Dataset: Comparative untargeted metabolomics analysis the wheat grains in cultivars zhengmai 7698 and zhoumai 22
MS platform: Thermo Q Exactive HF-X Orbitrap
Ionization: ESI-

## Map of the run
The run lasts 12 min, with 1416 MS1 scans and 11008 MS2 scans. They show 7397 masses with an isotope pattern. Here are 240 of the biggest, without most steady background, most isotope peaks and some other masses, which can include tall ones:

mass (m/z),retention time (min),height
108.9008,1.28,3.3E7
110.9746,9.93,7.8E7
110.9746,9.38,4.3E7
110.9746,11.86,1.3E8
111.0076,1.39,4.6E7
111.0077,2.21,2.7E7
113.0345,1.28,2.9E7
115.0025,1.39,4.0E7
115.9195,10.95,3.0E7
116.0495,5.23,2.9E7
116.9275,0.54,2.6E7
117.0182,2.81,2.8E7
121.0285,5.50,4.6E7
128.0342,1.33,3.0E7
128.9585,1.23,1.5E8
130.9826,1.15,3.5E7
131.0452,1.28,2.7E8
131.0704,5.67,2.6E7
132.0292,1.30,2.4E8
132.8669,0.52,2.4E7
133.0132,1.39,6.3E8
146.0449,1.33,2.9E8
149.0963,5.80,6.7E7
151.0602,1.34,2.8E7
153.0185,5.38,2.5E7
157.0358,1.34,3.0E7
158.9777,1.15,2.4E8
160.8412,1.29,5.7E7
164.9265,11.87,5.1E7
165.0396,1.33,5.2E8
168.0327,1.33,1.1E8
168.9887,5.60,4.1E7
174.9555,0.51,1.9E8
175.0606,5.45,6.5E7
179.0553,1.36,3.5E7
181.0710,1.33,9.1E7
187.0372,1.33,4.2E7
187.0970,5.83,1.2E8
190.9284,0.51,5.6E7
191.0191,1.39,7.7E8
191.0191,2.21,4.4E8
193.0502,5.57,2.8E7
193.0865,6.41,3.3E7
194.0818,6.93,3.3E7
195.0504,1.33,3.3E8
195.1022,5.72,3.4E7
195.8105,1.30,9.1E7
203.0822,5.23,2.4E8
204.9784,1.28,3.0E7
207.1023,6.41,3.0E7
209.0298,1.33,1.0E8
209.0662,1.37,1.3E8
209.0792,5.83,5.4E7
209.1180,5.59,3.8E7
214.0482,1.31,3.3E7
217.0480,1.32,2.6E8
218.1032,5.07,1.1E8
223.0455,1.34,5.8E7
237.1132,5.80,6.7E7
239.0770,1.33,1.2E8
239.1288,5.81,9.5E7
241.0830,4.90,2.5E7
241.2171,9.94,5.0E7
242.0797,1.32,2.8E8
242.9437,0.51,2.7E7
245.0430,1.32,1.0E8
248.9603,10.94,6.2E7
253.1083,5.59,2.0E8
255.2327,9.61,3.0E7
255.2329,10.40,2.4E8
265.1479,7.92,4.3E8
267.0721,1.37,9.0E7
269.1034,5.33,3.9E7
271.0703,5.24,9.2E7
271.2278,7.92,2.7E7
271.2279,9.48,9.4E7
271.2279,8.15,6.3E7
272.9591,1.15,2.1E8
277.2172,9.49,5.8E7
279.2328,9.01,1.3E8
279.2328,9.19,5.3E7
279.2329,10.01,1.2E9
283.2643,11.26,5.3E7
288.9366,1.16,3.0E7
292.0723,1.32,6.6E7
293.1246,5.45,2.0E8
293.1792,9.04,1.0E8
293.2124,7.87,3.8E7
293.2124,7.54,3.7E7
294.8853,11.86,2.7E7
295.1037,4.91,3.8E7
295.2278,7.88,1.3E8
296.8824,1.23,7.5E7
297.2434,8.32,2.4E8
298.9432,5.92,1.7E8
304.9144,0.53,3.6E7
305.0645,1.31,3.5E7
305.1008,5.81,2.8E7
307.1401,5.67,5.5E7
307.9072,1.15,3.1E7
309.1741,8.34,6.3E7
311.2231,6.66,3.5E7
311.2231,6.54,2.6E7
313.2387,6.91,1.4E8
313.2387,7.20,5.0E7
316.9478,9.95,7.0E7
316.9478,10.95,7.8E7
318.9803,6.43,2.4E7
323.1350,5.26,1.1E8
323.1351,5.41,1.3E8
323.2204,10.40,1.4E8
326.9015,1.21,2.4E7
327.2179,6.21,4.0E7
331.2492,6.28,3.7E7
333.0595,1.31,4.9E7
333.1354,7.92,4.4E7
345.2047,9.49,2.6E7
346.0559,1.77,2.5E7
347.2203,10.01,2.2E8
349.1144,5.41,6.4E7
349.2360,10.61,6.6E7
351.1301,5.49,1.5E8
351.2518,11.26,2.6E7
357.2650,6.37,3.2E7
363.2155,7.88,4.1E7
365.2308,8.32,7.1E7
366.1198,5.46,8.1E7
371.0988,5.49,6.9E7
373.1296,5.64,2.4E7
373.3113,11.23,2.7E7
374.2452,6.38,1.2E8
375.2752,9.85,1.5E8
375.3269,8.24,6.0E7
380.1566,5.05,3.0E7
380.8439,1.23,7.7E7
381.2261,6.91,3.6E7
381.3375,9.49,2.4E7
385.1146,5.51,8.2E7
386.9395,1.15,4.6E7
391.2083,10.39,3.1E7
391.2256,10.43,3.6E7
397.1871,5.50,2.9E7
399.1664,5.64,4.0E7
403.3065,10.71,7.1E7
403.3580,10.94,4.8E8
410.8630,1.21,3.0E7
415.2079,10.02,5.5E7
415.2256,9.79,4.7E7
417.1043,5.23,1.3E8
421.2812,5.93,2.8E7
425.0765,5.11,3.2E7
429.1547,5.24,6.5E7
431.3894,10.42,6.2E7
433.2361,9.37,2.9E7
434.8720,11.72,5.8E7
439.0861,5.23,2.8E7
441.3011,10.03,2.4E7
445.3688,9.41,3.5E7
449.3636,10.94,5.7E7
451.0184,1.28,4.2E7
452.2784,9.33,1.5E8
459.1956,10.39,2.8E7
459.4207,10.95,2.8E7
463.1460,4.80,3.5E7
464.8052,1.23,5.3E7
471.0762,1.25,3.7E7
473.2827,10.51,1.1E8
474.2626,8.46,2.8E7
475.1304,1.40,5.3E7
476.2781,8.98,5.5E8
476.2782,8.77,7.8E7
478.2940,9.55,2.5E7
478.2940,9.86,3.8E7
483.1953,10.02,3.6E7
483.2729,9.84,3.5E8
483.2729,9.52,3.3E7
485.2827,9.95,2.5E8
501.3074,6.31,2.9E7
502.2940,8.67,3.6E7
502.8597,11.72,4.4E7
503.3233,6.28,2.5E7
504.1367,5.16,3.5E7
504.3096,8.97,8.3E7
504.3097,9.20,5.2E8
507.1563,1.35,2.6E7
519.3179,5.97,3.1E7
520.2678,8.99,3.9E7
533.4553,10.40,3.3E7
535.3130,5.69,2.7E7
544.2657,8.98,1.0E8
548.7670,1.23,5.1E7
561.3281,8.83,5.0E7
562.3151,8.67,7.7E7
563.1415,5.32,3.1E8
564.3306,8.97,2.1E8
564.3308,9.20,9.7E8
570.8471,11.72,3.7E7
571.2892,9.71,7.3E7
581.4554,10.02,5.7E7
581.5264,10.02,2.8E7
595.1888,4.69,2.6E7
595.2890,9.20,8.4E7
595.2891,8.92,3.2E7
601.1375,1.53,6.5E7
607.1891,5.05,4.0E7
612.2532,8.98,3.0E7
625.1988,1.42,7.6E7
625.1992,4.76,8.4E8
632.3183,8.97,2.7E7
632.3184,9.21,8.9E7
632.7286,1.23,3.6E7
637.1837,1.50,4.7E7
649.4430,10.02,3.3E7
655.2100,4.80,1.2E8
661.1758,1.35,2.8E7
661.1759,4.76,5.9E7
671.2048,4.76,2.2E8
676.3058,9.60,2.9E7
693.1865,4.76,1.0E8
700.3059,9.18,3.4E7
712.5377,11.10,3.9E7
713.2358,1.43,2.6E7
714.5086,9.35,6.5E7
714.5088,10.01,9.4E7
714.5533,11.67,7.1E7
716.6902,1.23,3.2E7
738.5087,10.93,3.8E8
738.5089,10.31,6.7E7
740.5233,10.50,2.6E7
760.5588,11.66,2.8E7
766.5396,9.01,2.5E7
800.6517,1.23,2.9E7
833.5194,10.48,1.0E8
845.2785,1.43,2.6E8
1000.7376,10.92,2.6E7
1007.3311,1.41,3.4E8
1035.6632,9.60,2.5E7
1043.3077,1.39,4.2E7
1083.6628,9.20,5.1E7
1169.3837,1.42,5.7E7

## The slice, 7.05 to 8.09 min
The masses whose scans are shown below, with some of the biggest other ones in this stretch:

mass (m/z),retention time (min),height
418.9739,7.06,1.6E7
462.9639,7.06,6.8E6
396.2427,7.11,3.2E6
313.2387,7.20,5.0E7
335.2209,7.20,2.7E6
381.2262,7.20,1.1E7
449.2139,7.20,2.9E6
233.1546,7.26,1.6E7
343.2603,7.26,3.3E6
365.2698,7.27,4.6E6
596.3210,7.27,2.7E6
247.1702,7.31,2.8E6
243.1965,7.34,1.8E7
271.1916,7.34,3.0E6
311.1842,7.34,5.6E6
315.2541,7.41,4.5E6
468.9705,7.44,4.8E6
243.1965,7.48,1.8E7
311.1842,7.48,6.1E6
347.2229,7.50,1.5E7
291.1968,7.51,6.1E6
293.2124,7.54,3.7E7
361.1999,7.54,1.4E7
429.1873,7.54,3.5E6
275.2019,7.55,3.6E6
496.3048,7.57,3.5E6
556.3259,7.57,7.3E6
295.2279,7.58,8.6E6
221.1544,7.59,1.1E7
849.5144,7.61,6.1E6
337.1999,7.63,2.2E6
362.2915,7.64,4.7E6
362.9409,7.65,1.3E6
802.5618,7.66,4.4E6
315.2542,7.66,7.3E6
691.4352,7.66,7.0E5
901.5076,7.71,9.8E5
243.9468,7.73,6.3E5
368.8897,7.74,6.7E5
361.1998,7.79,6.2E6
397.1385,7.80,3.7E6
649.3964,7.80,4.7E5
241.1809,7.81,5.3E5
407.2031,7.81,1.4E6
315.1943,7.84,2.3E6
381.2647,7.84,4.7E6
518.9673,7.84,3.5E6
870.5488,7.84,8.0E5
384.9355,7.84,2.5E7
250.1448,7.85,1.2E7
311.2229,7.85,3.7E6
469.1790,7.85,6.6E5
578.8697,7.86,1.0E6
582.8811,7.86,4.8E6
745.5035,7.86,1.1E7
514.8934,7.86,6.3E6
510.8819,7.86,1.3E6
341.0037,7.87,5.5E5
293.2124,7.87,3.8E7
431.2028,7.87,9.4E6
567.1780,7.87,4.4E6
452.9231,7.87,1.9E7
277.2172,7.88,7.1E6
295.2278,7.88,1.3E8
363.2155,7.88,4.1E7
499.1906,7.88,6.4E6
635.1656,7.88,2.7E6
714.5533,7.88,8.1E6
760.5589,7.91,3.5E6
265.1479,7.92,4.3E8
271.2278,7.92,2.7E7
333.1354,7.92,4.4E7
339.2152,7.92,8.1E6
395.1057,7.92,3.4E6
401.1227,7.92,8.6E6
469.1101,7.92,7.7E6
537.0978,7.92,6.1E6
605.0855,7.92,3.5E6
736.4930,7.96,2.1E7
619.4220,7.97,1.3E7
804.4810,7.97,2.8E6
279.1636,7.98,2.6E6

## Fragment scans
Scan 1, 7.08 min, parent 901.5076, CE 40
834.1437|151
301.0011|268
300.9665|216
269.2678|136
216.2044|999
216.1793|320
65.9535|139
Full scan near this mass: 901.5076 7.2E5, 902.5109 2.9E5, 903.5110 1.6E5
Tentative composition C44H79NaO15P-. This ion alone may not settle the call. Some main peaks are unassigned, so the spectrum may be mixed.

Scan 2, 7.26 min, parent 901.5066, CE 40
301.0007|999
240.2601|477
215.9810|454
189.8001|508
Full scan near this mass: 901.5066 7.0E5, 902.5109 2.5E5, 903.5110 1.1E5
Tentative composition C44H79NaO15P-. This ion alone may not settle the call.

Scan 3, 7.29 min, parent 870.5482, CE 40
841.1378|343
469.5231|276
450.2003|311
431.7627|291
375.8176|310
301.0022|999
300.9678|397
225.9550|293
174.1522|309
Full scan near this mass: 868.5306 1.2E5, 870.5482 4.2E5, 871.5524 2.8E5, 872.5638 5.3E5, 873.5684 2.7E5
Tentative composition C46H81NO12P-. This scan alone may not settle the call. Some main peaks are unassigned, so the spectrum may be mixed.

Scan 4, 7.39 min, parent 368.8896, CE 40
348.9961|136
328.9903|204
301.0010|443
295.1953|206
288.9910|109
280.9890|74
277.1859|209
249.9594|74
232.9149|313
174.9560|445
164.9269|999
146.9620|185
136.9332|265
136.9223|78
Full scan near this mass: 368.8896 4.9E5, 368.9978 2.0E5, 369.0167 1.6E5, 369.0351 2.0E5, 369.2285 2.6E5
Likely inorganic or metal-containing ion. This scan alone may not settle the call. Confidence 0.78. The spectrum may be mixed.

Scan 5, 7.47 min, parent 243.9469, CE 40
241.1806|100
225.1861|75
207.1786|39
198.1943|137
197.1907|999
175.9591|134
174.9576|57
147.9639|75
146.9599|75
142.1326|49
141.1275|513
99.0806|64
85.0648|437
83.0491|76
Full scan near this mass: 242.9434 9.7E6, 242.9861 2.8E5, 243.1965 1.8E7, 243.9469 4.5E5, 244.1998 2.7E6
Unknown. The spectrum may be mixed.

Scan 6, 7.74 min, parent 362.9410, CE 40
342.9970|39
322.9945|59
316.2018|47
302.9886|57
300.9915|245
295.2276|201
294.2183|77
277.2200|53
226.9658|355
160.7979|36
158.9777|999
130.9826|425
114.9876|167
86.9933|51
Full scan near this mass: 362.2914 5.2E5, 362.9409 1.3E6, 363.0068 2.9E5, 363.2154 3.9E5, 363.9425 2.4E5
Likely inorganic or metal-containing ion. Confidence 0.80. The spectrum may be mixed.

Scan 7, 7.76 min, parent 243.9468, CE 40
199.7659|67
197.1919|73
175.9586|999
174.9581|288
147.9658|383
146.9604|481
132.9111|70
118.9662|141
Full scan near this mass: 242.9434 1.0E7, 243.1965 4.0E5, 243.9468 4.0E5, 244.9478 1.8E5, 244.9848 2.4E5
Likely inorganic or metal-containing ion. Confidence 0.80.

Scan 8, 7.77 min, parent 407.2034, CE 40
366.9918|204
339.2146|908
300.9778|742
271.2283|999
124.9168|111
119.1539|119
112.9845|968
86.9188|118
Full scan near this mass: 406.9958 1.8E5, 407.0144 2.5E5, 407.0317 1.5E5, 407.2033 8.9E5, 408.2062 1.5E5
Tentative composition C20H30F3O5-. This ion alone may not settle the call.

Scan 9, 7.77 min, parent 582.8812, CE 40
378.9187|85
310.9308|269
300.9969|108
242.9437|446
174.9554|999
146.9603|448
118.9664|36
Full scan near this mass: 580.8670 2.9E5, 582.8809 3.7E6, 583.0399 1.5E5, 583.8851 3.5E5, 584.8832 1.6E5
Likely inorganic or metal-containing ion. Confidence 0.80.

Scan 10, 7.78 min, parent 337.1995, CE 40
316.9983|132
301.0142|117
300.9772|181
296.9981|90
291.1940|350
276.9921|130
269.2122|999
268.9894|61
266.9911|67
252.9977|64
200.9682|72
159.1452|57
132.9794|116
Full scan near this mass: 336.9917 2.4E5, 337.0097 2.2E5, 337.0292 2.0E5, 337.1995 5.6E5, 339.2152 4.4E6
Tentative composition C17H30NaO5-. This ion alone may not settle the call. The spectrum may be mixed.

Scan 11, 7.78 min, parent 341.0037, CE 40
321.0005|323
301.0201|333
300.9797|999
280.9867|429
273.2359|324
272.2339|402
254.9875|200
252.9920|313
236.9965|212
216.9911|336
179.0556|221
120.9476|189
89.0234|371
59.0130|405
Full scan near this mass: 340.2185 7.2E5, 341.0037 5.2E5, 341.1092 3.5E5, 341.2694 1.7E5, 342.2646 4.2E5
No confident match or formula. The spectrum may be mixed.

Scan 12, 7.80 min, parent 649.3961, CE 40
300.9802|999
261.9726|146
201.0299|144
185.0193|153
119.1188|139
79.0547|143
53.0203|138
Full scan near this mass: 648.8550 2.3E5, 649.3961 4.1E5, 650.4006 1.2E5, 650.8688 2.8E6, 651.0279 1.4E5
Unknown.

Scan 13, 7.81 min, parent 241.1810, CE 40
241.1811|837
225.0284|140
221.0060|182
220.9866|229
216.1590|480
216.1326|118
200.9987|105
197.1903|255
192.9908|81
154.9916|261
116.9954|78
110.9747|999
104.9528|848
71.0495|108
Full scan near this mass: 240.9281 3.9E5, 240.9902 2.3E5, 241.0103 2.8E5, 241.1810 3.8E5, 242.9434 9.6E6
Not annotated. The spectrum may be mixed.

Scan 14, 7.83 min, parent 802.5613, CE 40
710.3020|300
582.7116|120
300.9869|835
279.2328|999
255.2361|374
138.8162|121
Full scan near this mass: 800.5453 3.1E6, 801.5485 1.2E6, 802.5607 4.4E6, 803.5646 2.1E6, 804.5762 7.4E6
The ion is C43H81NO10P-.

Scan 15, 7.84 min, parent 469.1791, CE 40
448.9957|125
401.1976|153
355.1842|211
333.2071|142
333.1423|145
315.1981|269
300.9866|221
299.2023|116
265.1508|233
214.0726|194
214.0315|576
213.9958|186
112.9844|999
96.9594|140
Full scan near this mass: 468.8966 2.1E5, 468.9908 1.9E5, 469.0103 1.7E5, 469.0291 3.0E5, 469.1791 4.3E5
Ranked ion formulas (unconfirmed): C23H28F3N2O3S- 0.49. The spectrum may be mixed.

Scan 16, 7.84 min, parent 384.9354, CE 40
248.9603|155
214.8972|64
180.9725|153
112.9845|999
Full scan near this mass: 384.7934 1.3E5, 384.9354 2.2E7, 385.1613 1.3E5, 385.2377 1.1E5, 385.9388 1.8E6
Likely salt cluster ion: C6O6F9Na2-. Confidence 0.96.

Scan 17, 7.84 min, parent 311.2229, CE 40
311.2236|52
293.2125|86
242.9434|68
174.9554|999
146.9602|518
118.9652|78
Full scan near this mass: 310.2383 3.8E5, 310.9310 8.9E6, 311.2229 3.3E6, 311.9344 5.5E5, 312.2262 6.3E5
Tentative composition C18H31O4-. This ion alone may not settle the call. Some main peaks are unassigned, so the spectrum may be mixed. The spectrum may be mixed.

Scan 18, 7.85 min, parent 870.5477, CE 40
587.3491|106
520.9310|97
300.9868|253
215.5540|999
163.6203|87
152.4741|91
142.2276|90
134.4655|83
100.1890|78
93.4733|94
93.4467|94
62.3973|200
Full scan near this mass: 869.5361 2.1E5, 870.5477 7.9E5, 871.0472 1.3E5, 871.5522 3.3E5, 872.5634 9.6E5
Tentative composition C44H82NNaO12P-. This ion alone may not settle the call. Some main peaks are unassigned, so the spectrum may be mixed.

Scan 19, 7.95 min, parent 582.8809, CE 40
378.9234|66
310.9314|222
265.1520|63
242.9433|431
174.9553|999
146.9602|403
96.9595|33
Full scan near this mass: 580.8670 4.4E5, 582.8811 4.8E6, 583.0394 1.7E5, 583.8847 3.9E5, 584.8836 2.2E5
Likely inorganic or metal-containing ion. Confidence 0.80.

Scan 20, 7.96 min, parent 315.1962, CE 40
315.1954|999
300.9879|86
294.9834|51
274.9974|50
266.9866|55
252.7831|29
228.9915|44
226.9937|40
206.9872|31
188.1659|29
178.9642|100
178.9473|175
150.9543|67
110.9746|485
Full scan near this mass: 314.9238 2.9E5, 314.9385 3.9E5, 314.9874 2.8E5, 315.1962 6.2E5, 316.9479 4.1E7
Tentative composition C20H27O3-. This scan alone may not settle the call. The spectrum may be mixed.

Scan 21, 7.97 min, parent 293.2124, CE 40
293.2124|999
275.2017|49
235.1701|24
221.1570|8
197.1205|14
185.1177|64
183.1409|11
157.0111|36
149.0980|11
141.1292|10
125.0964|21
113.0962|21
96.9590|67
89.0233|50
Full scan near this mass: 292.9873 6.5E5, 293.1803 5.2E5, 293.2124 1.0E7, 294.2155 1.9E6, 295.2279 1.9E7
No confident match or formula.

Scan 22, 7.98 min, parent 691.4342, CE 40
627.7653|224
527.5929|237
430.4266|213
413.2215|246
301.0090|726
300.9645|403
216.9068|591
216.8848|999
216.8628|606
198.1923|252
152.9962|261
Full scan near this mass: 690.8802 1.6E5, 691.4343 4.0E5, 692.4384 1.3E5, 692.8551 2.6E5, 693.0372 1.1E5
Tentative composition C39H64O8P-. Some main peaks are unassigned, so the spectrum may be mixed.

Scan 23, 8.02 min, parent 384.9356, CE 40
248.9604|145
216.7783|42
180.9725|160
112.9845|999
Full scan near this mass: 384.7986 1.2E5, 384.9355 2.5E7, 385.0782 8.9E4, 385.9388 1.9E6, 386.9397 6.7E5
Likely salt cluster ion: C6O6F9Na2-. Confidence 0.96.

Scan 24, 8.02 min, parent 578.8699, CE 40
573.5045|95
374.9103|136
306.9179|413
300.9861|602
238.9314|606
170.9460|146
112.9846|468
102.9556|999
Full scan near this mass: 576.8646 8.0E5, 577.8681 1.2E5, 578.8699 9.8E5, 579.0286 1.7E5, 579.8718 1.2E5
Likely inorganic or metal-containing ion. Confidence 0.80.

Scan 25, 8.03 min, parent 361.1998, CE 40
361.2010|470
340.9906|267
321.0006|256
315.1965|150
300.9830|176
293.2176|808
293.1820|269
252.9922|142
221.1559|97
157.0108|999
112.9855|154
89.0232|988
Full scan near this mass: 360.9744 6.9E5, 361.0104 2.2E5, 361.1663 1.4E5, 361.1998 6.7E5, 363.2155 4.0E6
The ion is C19H30NaO5-. This ion alone may not settle the call. Confidence 0.93.
Peaks: 361.2010 C19H30NaO5- (precursor) | 157.0108 C4H6NaO5- | 112.9855 C2H2NaO4- | 89.0232 C3H5O3-

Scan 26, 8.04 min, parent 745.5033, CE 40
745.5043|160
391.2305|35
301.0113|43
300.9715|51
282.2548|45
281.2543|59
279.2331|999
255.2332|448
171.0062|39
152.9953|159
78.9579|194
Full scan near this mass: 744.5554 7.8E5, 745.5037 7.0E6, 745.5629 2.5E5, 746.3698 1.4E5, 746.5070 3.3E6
The ion is C40H74O10P-.

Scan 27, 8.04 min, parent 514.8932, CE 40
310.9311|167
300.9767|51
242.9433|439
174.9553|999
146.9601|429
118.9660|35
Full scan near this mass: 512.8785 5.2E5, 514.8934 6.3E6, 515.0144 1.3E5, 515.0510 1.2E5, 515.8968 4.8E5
Likely inorganic or metal-containing ion. Confidence 0.80.

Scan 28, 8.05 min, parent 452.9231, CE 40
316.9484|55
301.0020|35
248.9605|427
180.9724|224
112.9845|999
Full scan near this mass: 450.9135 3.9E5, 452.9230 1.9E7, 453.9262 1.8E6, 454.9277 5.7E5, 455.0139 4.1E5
Likely inorganic or metal-containing ion. Confidence 0.80.

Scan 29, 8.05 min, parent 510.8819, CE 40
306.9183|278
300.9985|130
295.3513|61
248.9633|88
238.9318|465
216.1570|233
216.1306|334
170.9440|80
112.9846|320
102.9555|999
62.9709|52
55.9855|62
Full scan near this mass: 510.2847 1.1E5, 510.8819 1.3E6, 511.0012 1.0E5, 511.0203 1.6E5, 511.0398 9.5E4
Likely inorganic or metal-containing ion. Confidence 0.80.

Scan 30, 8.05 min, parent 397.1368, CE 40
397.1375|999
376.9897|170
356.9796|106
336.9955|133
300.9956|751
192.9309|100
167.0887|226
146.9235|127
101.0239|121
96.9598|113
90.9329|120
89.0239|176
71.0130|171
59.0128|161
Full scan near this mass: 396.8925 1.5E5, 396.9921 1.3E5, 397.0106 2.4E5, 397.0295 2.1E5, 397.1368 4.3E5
Unknown. The spectrum may be mixed.

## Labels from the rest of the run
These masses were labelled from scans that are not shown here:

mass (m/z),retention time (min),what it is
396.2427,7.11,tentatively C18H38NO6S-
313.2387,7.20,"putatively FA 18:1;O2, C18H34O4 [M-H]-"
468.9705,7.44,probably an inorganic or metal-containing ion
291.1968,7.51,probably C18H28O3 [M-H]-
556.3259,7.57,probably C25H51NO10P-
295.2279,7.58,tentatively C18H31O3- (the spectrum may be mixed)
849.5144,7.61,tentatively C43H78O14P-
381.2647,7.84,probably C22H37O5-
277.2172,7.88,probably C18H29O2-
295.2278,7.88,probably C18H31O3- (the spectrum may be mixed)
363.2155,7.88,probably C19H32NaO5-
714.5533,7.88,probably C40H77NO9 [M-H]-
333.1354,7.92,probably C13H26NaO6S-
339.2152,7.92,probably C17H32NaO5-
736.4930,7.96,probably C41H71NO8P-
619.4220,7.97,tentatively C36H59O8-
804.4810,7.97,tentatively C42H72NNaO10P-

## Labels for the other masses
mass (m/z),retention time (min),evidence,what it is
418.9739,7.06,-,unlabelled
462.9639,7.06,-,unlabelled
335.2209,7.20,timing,probably [M+Na-2H]- of the molecule that gives 313.2387 (putatively FA 18:1;O2)
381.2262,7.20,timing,probably [M-H+HCOONa]- of the molecule that gives 313.2387 (putatively FA 18:1;O2)
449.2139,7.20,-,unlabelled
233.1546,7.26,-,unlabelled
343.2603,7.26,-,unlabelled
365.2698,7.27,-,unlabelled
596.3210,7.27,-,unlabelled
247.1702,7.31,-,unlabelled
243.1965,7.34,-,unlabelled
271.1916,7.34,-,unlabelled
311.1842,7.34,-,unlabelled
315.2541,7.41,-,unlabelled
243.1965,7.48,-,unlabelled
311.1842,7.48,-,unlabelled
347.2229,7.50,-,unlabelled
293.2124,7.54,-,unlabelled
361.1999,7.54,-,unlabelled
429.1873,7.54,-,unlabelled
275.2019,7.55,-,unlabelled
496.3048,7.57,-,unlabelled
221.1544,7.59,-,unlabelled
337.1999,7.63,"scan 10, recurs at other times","tentatively C17H30NaO5- (the spectrum may be mixed) (perhaps background, or a peak's tail)"
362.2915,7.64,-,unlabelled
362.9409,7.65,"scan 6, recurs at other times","probably an inorganic or metal-containing ion (perhaps background, or a peak's tail)"
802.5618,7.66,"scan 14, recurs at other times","probably C43H81NO10P- (perhaps background, or a peak's tail)"
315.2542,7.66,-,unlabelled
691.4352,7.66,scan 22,tentatively C39H64O8P- (the spectrum may be mixed)
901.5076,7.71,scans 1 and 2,tentatively C44H79NaO15P- (the spectrum may be mixed)
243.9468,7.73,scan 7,probably an inorganic or metal-containing ion
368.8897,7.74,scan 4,probably an inorganic or metal-containing ion
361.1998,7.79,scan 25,probably C19H30NaO5-
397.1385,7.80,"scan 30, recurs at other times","unlabelled (perhaps background, or a peak's tail)"
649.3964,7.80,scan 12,unlabelled
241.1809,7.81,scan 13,unlabelled
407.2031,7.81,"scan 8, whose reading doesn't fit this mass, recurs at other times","unlabelled (perhaps background, or a peak's tail)"
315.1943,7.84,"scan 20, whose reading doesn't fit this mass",unlabelled
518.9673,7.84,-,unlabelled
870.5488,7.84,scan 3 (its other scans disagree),tentatively C46H81NO12P- (the spectrum may be mixed)
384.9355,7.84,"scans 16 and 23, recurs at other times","probably a salt cluster ion (perhaps background, or a peak's tail)"
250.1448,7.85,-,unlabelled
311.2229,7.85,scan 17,tentatively C18H31O4- (the spectrum may be mixed)
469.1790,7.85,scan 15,unlabelled
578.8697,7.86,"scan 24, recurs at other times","probably an inorganic or metal-containing ion (perhaps background, or a peak's tail)"
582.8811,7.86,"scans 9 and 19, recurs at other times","probably an inorganic or metal-containing ion (perhaps background, or a peak's tail)"
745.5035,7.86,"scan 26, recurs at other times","probably C40H74O10P- (perhaps background, or a peak's tail)"
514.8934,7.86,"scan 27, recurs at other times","probably an inorganic or metal-containing ion (perhaps background, or a peak's tail)"
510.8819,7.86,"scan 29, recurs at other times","probably an inorganic or metal-containing ion (perhaps background, or a peak's tail)"
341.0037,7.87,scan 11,unlabelled
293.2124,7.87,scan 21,unlabelled
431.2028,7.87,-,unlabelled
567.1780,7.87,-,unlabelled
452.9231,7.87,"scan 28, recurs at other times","probably an inorganic or metal-containing ion (perhaps background, or a peak's tail)"
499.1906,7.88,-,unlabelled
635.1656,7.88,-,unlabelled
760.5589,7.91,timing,probably [M+HCOO]- of the molecule that gives 714.5533 (C40H77NO9)
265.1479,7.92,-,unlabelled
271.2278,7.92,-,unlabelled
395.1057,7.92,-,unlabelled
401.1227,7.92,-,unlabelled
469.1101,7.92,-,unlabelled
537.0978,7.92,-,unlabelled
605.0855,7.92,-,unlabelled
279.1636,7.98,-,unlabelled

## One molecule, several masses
- At 7.20 min, 3 masses probably come from one molecule, putatively FA 18:1;O2 (C18H34O4): 313.2387 [M-H]-, 335.2209 [M+Na-2H]- and 381.2262 [M-H+HCOONa]-.
- At 7.88 min, 2 masses probably come from one molecule, C40H77NO9: 714.5533 [M-H]- and 760.5589 [M+HCOO]-.